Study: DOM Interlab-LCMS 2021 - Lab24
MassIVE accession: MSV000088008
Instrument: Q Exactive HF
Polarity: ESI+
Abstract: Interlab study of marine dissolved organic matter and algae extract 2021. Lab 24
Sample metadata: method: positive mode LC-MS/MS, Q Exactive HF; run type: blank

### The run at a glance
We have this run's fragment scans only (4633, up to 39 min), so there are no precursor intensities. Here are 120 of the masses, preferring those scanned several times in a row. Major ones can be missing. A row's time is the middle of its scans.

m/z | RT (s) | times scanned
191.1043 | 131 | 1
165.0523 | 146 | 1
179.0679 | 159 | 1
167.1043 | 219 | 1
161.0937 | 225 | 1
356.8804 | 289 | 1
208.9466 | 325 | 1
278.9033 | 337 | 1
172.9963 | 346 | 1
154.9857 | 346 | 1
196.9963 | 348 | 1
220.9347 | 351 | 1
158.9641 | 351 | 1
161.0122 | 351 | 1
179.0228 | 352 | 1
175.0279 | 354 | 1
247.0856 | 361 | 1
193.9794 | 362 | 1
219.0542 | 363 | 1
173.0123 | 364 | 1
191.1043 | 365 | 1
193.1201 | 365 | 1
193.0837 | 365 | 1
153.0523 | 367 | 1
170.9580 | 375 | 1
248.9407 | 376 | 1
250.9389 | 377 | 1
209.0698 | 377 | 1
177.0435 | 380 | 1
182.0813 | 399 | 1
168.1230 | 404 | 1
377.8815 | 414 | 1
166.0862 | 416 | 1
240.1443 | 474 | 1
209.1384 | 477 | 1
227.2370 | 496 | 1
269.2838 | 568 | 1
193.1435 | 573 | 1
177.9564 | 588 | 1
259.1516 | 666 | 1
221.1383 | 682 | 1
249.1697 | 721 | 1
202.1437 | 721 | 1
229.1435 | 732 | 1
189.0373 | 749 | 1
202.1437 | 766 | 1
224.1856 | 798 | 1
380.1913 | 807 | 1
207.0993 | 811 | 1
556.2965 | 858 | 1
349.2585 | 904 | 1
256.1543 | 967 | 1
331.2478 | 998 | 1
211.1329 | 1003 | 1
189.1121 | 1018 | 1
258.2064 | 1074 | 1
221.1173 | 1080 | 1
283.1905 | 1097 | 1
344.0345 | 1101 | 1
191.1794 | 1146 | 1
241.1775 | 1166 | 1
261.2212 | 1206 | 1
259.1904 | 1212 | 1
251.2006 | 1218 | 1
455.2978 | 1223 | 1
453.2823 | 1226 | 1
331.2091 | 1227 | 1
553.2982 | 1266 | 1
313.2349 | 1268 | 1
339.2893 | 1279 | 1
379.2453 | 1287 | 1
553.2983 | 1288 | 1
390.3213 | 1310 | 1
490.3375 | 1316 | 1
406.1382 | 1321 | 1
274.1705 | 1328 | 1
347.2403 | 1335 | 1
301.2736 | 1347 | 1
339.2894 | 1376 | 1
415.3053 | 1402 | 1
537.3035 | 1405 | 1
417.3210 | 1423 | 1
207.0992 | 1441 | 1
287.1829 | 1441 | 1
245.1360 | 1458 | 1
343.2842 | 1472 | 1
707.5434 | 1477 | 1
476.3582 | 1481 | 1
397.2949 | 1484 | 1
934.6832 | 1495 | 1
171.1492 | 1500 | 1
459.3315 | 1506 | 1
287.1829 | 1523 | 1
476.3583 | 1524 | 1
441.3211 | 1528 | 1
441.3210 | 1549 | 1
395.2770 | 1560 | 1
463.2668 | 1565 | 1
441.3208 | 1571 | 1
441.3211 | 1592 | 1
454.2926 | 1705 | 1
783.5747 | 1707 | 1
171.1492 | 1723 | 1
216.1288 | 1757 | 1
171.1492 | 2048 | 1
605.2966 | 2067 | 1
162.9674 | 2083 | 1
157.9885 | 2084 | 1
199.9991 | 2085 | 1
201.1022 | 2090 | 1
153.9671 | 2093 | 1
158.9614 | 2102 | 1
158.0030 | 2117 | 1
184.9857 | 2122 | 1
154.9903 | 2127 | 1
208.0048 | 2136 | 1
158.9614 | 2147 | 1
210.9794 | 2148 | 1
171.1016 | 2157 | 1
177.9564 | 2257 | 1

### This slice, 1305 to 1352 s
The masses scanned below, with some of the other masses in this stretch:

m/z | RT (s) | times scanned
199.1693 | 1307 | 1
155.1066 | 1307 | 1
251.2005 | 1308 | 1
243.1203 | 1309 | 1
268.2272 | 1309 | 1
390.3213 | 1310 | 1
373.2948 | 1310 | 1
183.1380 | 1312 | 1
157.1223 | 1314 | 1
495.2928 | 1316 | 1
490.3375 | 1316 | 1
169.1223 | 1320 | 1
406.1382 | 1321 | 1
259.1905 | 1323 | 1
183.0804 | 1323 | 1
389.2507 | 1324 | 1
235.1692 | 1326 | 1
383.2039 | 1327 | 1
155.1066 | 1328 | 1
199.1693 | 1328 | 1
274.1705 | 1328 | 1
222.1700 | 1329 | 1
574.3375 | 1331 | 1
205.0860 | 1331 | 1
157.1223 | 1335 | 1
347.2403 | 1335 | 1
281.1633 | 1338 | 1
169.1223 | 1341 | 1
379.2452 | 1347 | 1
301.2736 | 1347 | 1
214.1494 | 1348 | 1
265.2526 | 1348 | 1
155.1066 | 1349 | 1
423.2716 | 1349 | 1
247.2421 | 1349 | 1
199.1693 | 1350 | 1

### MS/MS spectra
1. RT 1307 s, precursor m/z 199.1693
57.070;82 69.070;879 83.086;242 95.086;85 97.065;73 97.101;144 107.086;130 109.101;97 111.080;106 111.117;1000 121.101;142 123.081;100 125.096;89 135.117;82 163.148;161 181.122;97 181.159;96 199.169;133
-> C12H23O2+; most likely C12H22O2 as [M+H]+. No structure assigned.
Peak assignments:
  57.070: C4H9+
  69.070: C5H9+
  83.086: C6H11+
  95.086: C7H11+
  97.065: C6H9O+
  97.101: C7H13+
  107.086: C8H11+
  109.101: C8H13+ loss of C4H10O2
  111.080: C7H11O+ loss of C5H12O
  111.117: C8H15+ loss of C4H8O2
  121.101: C9H13+
  125.096: C8H13O+ loss of C4H10O
  135.117: C10H15+
  163.148: C12H19+ loss of 2 H2O
  181.159: C12H21O+ loss of H2O
  199.169: C12H23O2+ (precursor)

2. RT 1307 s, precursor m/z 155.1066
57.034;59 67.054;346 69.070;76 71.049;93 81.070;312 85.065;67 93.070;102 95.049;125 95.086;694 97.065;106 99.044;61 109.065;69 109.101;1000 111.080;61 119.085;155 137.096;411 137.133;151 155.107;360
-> C9H15O2+; most likely C9H14O2 as [M+H]+. No structure assigned.
Peak assignments:
  57.034: C3H5O+ loss of C6H10O
  67.054: C5H7+ loss of C4H8O2
  69.070: C5H9+ loss of C4H6O2
  71.049: C4H7O+ loss of C5H8O
  81.070: C6H9+ loss of C3H6O2
  85.065: C5H9O+ loss of C4H6O
  93.070: C7H9+ loss of C2H6O2
  95.049: C6H7O+ loss of C3H8O
  95.086: C7H11+ loss of C2H4O2
  97.065: C6H9O+ loss of C3H6O
  99.044: C5H7O2+ loss of C4H8
  109.065: C7H9O+ loss of C2H6O
  109.101: C8H13+ loss of CH2O2
  111.080: C7H11O+ loss of C2H4O
  119.085: C9H11+ loss of 2 H2O
  137.096: C9H13O+ loss of H2O
  155.107: C9H15O2+ (precursor)
Candidates for C9H14O2 [M+H]+, with the chance of each:
  18% 5-pent-1-enyloxolan-2-one, CCCC=CC1CCC(=O)O1
  82% other

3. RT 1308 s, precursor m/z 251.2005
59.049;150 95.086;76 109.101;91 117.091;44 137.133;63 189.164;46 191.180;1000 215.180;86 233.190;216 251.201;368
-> [M+H]+, C16H26O2, CC1(C)CCCC2(C)C1CCC1(C)OC(=O)CC12, Sclareolide [level 2].
Peak assignments:
  95.086: C7H11+
  109.101: C8H13+
  137.133: C10H17+
  189.164: C14H21+ loss of C2H6O2
  191.180: C14H23+ loss of C2H4O2
  215.180: C16H23+ loss of 2 H2O
  233.190: C16H25O+ loss of H2O
  251.201: C16H27O2+ (precursor)

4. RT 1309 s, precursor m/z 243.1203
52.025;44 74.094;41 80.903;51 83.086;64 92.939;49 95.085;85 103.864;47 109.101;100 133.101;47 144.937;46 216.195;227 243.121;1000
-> Small ions: 133.101 C10H13+, 83.086 C6H11+.

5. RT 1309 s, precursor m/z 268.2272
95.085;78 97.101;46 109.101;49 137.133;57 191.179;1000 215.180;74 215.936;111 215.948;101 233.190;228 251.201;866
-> Appears at about the same time as scan 3, and together they fit one molecule, C16H26O2, as [M+H]+ there and [M+NH4]+ here. So this ion is probably C16H30NO2+.
Peak assignments:
  95.085: C7H11+
  97.101: C7H13+
  109.101: C8H13+
  137.133: C10H17+
  191.179: C14H23+ loss of C2H7NO2
  215.180: C16H23+ loss of 2 H2O + NH3
  233.190: C16H25O+ loss of H2O + NH3
  251.201: C16H27O2+ loss of NH3

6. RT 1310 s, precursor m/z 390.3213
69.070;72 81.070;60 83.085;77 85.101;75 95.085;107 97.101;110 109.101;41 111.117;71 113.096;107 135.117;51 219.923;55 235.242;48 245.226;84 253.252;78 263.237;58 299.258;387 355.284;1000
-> Probably MG 18:1;O, C21H40O5, as [M+NH4]+.
Peak assignments:
  69.070: C5H9+
  81.070: C6H9+
  83.085: C6H11+
  85.101: C6H13+
  95.085: C7H11+
  97.101: C7H13+
  109.101: C8H13+
  111.117: C8H15+
  113.096: C7H13O+
  135.117: C10H15+
  245.226: C18H29+
  253.252: C17H33O+
  263.237: C18H31O+
  299.258: C18H35O3+ loss of C3H9NO2
  355.284: C21H39O4+ loss of H2O + NH3

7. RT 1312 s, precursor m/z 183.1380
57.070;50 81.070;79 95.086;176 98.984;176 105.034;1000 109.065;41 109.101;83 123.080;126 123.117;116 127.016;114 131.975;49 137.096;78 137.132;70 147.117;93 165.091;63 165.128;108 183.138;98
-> C11H19O2+; most likely C11H18O2 as [M+H]+. No structure assigned. Some main peaks are unassigned, so the spectrum may be mixed.

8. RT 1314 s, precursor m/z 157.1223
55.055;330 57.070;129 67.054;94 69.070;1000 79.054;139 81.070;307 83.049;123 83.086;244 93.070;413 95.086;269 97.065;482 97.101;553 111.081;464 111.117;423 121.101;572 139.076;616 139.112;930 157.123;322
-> C9H17O2+; most likely C9H16O2 as [M+H]+. No structure assigned.
Peak assignments:
  55.055: C4H7+
  57.070: C4H9+
  67.054: C5H7+ loss of C4H10O2
  69.070: C5H9+ loss of C4H8O2
  79.054: C6H7+
  81.070: C6H9+ loss of C3H8O2
  83.049: C5H7O+ loss of C4H10O
  83.086: C6H11+ loss of C3H6O2
  93.070: C7H9+
  95.086: C7H11+ loss of C2H6O2
  97.065: C6H9O+ loss of C3H8O
  97.101: C7H13+ loss of C2H4O2
  111.081: C7H11O+ loss of C2H6O
  111.117: C8H15+ loss of CH2O2
  121.101: C9H13+ loss of 2 H2O
  139.112: C9H15O+ loss of H2O
  157.123: C9H17O2+ (precursor)
Candidates for C9H16O2 [M+H]+, with the chance of each:
  3% Hept-trans-2-en-1-yl acetate, CCCCC=CCOC(C)=O
  3% hex-2-en-1-yl propanoate, CCCC=CCOC(=O)CC
  3% Delta-nonalactone, CCCCC1CCCC(=O)O1
  3% Allyl hexanoate, C=CCOC(=O)CCCCC
  88% other

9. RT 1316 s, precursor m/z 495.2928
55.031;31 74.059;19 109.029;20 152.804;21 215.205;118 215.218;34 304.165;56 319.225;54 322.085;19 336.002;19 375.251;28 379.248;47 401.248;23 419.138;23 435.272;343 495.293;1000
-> C25H44NaO8+; most likely C25H44O8 as [M+Na]+. No structure assigned.
Peak assignments:
  109.029: C6H5O2+
  304.165: C16H25NaO4+•
  319.225: C18H32NaO3+
  375.251: C21H36NaO4+
  379.248: C22H35O5+
  435.272: C23H40NaO6+ loss of C2H4O2
  495.293: C25H44NaO8+ (precursor)

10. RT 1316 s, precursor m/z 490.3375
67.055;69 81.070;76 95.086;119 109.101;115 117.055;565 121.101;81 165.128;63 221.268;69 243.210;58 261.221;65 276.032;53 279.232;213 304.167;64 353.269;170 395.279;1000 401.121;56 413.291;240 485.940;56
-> Comes out with scan 9, and together they fit one molecule, C25H44O8, as [M+Na]+ there and [M+NH4]+ here. The ion is then C25H48NO8+.
Peak assignments:
  67.055: C5H7+
  81.070: C6H9+
  95.086: C7H11+
  109.101: C8H13+
  117.055: C5H9O3+
  121.101: C9H13+
  165.128: C11H17O+
  243.210: C18H27+
  261.221: C18H29O+
  279.232: C18H31O2+
  353.269: C21H37O4+
  395.279: C23H39O5+
  413.291: C23H41O6+ loss of C2H7NO2

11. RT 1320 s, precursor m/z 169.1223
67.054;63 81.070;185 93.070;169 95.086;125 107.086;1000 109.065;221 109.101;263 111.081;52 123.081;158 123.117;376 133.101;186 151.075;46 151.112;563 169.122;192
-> C10H17O2+; most likely C10H16O2 as [M+H]+. No structure assigned.
Peak assignments:
  67.054: C5H7+
  81.070: C6H9+ loss of C4H8O2
  93.070: C7H9+ loss of C3H8O2
  95.086: C7H11+ loss of C3H6O2
  107.086: C8H11+ loss of C2H6O2
  109.065: C7H9O+ loss of C3H8O
  109.101: C8H13+ loss of C2H4O2
  111.081: C7H11O+ loss of C3H6O
  123.081: C8H11O+ loss of C2H6O
  123.117: C9H15+ loss of CH2O2
  133.101: C10H13+ loss of 2 H2O
  151.112: C10H15O+ loss of H2O
  169.122: C10H17O2+ (precursor)

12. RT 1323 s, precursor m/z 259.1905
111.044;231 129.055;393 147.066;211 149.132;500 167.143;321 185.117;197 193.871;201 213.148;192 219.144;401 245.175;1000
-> Tentatively Diisobutyl adipate, CC(C)COC(=O)CCCCC(=O)OCC(C)C (C14H26O4, [M+H]+).
Peak assignments:
  111.044: C6H7O2+
  129.055: C6H9O3+
  147.066: C6H11O4+
  149.132: C11H17+
  167.143: C11H19O+ loss of C3H8O3
  185.117: C10H17O3+ loss of C4H10O
  213.148: C12H21O3+ loss of C2H6O
  245.175: C13H25O4+ loss of CH2
Candidates for C14H26O4 [M+H]+, with the chance of each:
  57% Diisobutyl adipate, CC(C)COC(=O)CCCCC(=O)OCC(C)C
  43% other

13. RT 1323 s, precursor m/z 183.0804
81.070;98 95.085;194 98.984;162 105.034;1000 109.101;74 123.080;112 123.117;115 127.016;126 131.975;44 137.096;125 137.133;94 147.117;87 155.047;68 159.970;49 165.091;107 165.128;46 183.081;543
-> C13H11O+; most likely C13H10O as [M+H]+. No structure assigned.
Peak assignments:
  105.034: C7H5O+ loss of C6H6
  183.081: C13H11O+ (precursor)
Candidates for C13H10O [M+H]+, with the chance of each:
  42% Benzophenone, O=C(c1ccccc1)c1ccccc1
  58% other

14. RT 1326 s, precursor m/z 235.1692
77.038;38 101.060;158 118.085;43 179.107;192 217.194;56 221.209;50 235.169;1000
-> C15H23O2+; most likely C15H22O2 as [M+H]+. No structure assigned.
Peak assignments:
  77.038: C6H5+
  101.060: C5H9O2+
  179.107: C11H15O2+ loss of C4H8
  235.169: C15H23O2+ (precursor)
Candidates for C15H22O2 [M+H]+, with the chance of each:
  35% 3,5-Ditert-butyl-4-hydroxybenzaldehyde, CC(C)(C)c1cc(C=O)cc(C(C)(C)C)c1O
  7% 3,5-Di-tert-butylsalicylaldehyde, CC(C)(C)c1cc(C=O)c(O)c(C(C)(C)C)c1
  58% other

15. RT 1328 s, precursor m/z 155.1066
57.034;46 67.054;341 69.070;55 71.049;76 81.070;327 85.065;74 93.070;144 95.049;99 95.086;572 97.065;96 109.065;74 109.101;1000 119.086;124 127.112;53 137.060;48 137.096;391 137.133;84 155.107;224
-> C9H15O2+; most likely C9H14O2 as [M+H]+. No structure assigned.
Peak assignments:
  57.034: C3H5O+ loss of C6H10O
  67.054: C5H7+ loss of C4H8O2
  69.070: C5H9+ loss of C4H6O2
  71.049: C4H7O+ loss of C5H8O
  81.070: C6H9+ loss of C3H6O2
  85.065: C5H9O+ loss of C4H6O
  93.070: C7H9+ loss of C2H6O2
  95.049: C6H7O+ loss of C3H8O
  95.086: C7H11+ loss of C2H4O2
  97.065: C6H9O+ loss of C3H6O
  109.065: C7H9O+ loss of C2H6O
  109.101: C8H13+ loss of CH2O2
  119.086: C9H11+ loss of 2 H2O
  127.112: C8H15O+ loss of CO
  137.096: C9H13O+ loss of H2O
  155.107: C9H15O2+ (precursor)
Candidates for C9H14O2 [M+H]+, with the chance of each:
  18% 5-pent-1-enyloxolan-2-one, CCCC=CC1CCC(=O)O1
  82% other

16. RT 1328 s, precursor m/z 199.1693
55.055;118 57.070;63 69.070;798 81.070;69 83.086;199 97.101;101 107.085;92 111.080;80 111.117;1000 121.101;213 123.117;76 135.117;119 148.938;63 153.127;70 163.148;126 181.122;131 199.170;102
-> C12H23O2+; most likely C12H22O2 as [M+H]+. No structure assigned.
Peak assignments:
  55.055: C4H7+
  57.070: C4H9+
  69.070: C5H9+
  81.070: C6H9+
  83.086: C6H11+
  97.101: C7H13+
  107.085: C8H11+
  111.080: C7H11O+ loss of C5H12O
  111.117: C8H15+ loss of C4H8O2
  121.101: C9H13+
  123.117: C9H15+ loss of C3H8O2
  135.117: C10H15+
  153.127: C10H17O+ loss of C2H6O
  163.148: C12H19+ loss of 2 H2O
  199.170: C12H23O2+ (precursor)

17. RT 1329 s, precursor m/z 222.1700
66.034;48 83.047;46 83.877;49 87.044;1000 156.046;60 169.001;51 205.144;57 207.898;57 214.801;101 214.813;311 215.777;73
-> Best ion formula, uncertain: C10H24NO4+.
Peak assignments:
  66.034: C4H4N+
  87.044: C4H7O2+
  205.144: C10H21O4+ loss of NH3

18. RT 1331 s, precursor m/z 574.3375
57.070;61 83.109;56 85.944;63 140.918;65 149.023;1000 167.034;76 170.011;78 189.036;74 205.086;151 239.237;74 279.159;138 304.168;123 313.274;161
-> [2M+NH4]+ of C16H22O4; a weak lead is Dibutyl phthalate, CCCCOC(=O)c1ccccc1C(=O)OCCCC or something close to it. Another ion of the same compound would help confirm this.
Peak assignments:
  57.070: C4H9+
  149.023: C8H5O3+
  167.034: C8H7O4+
  205.086: C12H13O3+
  239.237: C16H31O+
  279.159: C16H23O4+
  304.168: C18H24O4+•
  313.274: C19H37O3+

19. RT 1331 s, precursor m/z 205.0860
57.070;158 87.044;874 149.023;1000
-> Composition C12H13O3+; not identified further.
Peak assignments:
  57.070: C4H9+
  87.044: C4H7O2+
  149.023: C8H5O3+ loss of C4H8

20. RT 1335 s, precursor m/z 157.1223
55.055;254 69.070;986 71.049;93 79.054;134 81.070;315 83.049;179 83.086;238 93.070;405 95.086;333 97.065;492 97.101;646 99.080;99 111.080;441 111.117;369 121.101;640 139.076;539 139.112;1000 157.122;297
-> C9H17O2+; most likely C9H16O2 as [M+H]+. No structure assigned. Likely class: Lactones.
Peak assignments:
  55.055: C4H7+
  69.070: C5H9+ loss of C4H8O2
  71.049: C4H7O+ loss of C5H10O
  79.054: C6H7+
  81.070: C6H9+ loss of C3H8O2
  83.049: C5H7O+ loss of C4H10O
  83.086: C6H11+ loss of C3H6O2
  93.070: C7H9+
  95.086: C7H11+ loss of C2H6O2
  97.065: C6H9O+ loss of C3H8O
  97.101: C7H13+ loss of C2H4O2
  99.080: C6H11O+ loss of C3H6O
  111.080: C7H11O+ loss of C2H6O
  111.117: C8H15+ loss of CH2O2
  121.101: C9H13+ loss of 2 H2O
  139.112: C9H15O+ loss of H2O
  157.122: C9H17O2+ (precursor)
Candidates for C9H16O2 [M+H]+, with the chance of each:
  3% Hept-trans-2-en-1-yl acetate, CCCCC=CCOC(C)=O
  3% hex-2-en-1-yl propanoate, CCCC=CCOC(=O)CC
  3% Delta-nonalactone, CCCCC1CCCC(=O)O1
  3% Allyl hexanoate, C=CCOC(=O)CCCCC
  88% other

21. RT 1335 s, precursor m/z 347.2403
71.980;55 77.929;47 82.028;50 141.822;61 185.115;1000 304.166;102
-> Composition C16H36NaO6+; not identified further. This scan alone may not settle the call.
Peak assignments:
  185.115: C8H18NaO3+

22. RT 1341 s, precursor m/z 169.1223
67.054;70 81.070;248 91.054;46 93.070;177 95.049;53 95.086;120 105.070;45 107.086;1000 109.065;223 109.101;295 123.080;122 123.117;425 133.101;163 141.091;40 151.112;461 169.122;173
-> C10H17O2+; most likely C10H16O2 as [M+H]+. No structure assigned.
Peak assignments:
  67.054: C5H7+
  81.070: C6H9+ loss of C4H8O2
  91.054: C7H7+
  93.070: C7H9+ loss of C3H8O2
  95.049: C6H7O+ loss of C4H10O
  95.086: C7H11+ loss of C3H6O2
  105.070: C8H9+
  107.086: C8H11+ loss of C2H6O2
  109.065: C7H9O+ loss of C3H8O
  109.101: C8H13+ loss of C2H4O2
  123.080: C8H11O+ loss of C2H6O
  123.117: C9H15+ loss of CH2O2
  133.101: C10H13+ loss of 2 H2O
  141.091: C8H13O2+ loss of C2H4
  151.112: C10H15O+ loss of H2O
  169.122: C10H17O2+ (precursor)

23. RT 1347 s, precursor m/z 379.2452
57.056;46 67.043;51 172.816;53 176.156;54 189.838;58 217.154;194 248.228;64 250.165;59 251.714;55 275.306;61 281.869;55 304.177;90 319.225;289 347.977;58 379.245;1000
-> Best ion formula, uncertain: C20H36NaO5+. May be an in-source fragment.

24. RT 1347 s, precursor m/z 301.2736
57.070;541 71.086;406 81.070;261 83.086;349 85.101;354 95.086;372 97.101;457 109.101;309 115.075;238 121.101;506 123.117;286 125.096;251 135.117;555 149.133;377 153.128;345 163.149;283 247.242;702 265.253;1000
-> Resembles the [M+H]+ spectrum of 16-hydroxypalmitic acid (O=C(O)CCCCCCCCCCCCCCCO, m/z 273.2424); the precursor differs by +C2H4. That gives C18H36O3 ([M+H]+). Reads as C2H4 more (chain two carbons longer, or two methyls). The scaffold is a hypothesis.
Peak assignments:
  57.070: C4H9+
  71.086: C5H11+
  81.070: C6H9+
  83.086: C6H11+
  85.101: C6H13+
  95.086: C7H11+
  97.101: C7H13+
  109.101: C8H13+
  115.075: C6H11O2+
  121.101: C9H13+
  123.117: C9H15+
  125.096: C8H13O+
  135.117: C10H15+
  149.133: C11H17+
  153.128: C10H17O+
  163.149: C12H19+
  247.242: C18H31+ loss of 3 H2O
  265.253: C18H33O+ loss of 2 H2O

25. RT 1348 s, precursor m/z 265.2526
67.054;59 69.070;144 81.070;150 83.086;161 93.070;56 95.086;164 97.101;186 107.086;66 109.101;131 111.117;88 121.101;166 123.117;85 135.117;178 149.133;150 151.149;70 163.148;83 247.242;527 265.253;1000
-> Composition C18H33O+; not identified further. Likely class: Fatty Acyls.
Peak assignments:
  67.054: C5H7+
  69.070: C5H9+
  81.070: C6H9+
  83.086: C6H11+
  93.070: C7H9+
  95.086: C7H11+
  97.101: C7H13+
  107.086: C8H11+
  109.101: C8H13+
  111.117: C8H15+
  121.101: C9H13+
  123.117: C9H15+
  135.117: C10H15+
  149.133: C11H17+
  151.149: C11H19+
  163.148: C12H19+
  247.242: C18H31+ loss of H2O
  265.253: C18H33O+ (precursor)

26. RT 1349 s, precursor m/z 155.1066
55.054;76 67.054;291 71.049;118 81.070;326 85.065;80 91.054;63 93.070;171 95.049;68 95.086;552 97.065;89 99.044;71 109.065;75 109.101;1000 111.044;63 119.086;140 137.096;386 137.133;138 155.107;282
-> C9H15O2+; most likely C9H14O2 as [M+H]+. No structure assigned.
Peak assignments:
  55.054: C4H7+
  67.054: C5H7+ loss of C4H8O2
  71.049: C4H7O+ loss of C5H8O
  81.070: C6H9+ loss of C3H6O2
  85.065: C5H9O+ loss of C4H6O
  91.054: C7H7+
  93.070: C7H9+ loss of C2H6O2
  95.049: C6H7O+ loss of C3H8O
  95.086: C7H11+ loss of C2H4O2
  97.065: C6H9O+ loss of C3H6O
  99.044: C5H7O2+ loss of C4H8
  109.065: C7H9O+ loss of C2H6O
  109.101: C8H13+ loss of CH2O2
  111.044: C6H7O2+ loss of C3H8
  119.086: C9H11+ loss of 2 H2O
  137.096: C9H13O+ loss of H2O
  155.107: C9H15O2+ (precursor)
Candidates for C9H14O2 [M+H]+, with the chance of each:
  18% 5-pent-1-enyloxolan-2-one, CCCC=CC1CCC(=O)O1
  82% other

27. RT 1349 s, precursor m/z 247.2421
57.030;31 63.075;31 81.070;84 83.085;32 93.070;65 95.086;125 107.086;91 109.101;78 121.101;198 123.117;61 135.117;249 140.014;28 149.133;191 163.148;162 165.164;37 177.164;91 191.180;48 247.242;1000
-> Composition C18H31+; not identified further.
Peak assignments:
  81.070: C6H9+
  83.085: C6H11+
  93.070: C7H9+
  95.086: C7H11+
  107.086: C8H11+
  109.101: C8H13+
  121.101: C9H13+
  123.117: C9H15+
  135.117: C10H15+
  149.133: C11H17+ loss of C7H14
  163.148: C12H19+ loss of C6H12
  165.164: C12H21+ loss of C6H10
  177.164: C13H21+ loss of C5H10
  191.180: C14H23+ loss of C4H8
  247.242: C18H31+ (precursor)

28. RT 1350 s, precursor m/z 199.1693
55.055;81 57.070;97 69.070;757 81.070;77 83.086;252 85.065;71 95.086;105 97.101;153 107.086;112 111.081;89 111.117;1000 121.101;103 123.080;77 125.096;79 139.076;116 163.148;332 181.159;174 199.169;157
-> C12H23O2+; most likely C12H22O2 as [M+H]+. No structure assigned.
Peak assignments:
  55.055: C4H7+
  57.070: C4H9+
  69.070: C5H9+
  81.070: C6H9+
  83.086: C6H11+
  85.065: C5H9O+
  95.086: C7H11+
  97.101: C7H13+
  107.086: C8H11+
  111.081: C7H11O+ loss of C5H12O
  111.117: C8H15+ loss of C4H8O2
  121.101: C9H13+
  125.096: C8H13O+ loss of C4H10O
  163.148: C12H19+ loss of 2 H2O
  181.159: C12H21O+ loss of H2O
  199.169: C12H23O2+ (precursor)

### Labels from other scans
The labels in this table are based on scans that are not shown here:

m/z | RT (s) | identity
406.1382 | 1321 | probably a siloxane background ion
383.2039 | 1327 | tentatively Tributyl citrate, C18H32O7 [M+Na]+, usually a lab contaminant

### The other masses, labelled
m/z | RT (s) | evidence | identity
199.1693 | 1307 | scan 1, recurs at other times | probably C12H22O2 [M+H]+ (perhaps background, or a peak's tail)
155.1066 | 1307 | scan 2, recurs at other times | probably C9H14O2 [M+H]+ (perhaps background, or a peak's tail)
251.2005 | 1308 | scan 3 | putatively Sclareolide, C16H26O2 [M+H]+
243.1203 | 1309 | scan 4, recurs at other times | not assigned (perhaps background, or a peak's tail)
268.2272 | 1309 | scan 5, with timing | probably [M+NH4]+ of the molecule that gives 251.2005 (putatively Sclareolide)
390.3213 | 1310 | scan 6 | likely MG 18:1;O, C21H40O5 [M+NH4]+
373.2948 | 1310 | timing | probably [M+H]+ of the molecule that gives 390.3213 (likely MG 18:1;O)
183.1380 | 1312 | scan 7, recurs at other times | probably C11H18O2 [M+H]+ (the spectrum may be mixed) (perhaps background, or a peak's tail)
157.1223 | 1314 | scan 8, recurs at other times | probably C9H16O2 [M+H]+ (perhaps background, or a peak's tail)
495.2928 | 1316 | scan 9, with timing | probably [M+Na]+ of the molecule that gives 490.3375 (C25H44O8)
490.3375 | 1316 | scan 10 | probably C25H44O8 [M+NH4]+
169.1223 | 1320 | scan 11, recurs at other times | probably C10H16O2 [M+H]+ (perhaps background, or a peak's tail)
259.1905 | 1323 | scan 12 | tentatively Diisobutyl adipate, C14H26O4 [M+H]+, usually a lab contaminant
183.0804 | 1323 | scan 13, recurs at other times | probably C13H10O [M+H]+ (perhaps background, or a peak's tail)
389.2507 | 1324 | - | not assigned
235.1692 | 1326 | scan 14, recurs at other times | probably C15H22O2 [M+H]+ (perhaps background, or a peak's tail)
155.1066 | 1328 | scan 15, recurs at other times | probably C9H14O2 [M+H]+ (perhaps background, or a peak's tail)
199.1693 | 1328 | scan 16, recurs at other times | probably C12H22O2 [M+H]+ (perhaps background, or a peak's tail)
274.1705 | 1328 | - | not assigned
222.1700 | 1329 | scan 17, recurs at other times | tentatively C10H24NO4+ (perhaps background, or a peak's tail)
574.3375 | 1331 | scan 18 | tentatively Dibutyl phthalate or an isomer, C16H22O4 [2M+NH4]+, usually a lab contaminant
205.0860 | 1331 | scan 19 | C12H13O3+
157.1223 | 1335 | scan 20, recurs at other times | probably C9H16O2 [M+H]+ (perhaps background, or a peak's tail)
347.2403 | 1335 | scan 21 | probably C16H36NaO6+
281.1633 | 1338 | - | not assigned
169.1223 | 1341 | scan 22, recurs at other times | probably C10H16O2 [M+H]+ (perhaps background, or a peak's tail)
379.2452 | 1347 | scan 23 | tentatively C20H36NaO5+
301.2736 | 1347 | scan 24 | probably C18H36O3 [M+H]+
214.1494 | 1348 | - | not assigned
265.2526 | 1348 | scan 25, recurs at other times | C18H33O+ (perhaps background, or a peak's tail)
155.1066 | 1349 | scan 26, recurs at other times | probably C9H14O2 [M+H]+ (perhaps background, or a peak's tail)
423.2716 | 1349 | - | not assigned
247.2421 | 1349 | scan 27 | C18H31+
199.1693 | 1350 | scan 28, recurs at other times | probably C12H22O2 [M+H]+ (perhaps background, or a peak's tail)

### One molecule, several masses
- At 1308 s, 2 masses probably come from one molecule, putatively Sclareolide (C16H26O2): 251.2005 [M+H]+ and 268.2272 [M+NH4]+.
- At 1310 s, 2 masses probably come from one molecule, likely MG 18:1;O (C21H40O5): 390.3213 [M+NH4]+ and 373.2948 [M+H]+.
- At 1316 s, 2 masses probably come from one molecule, C25H44O8: 490.3375 [M+NH4]+ and 495.2928 [M+Na]+.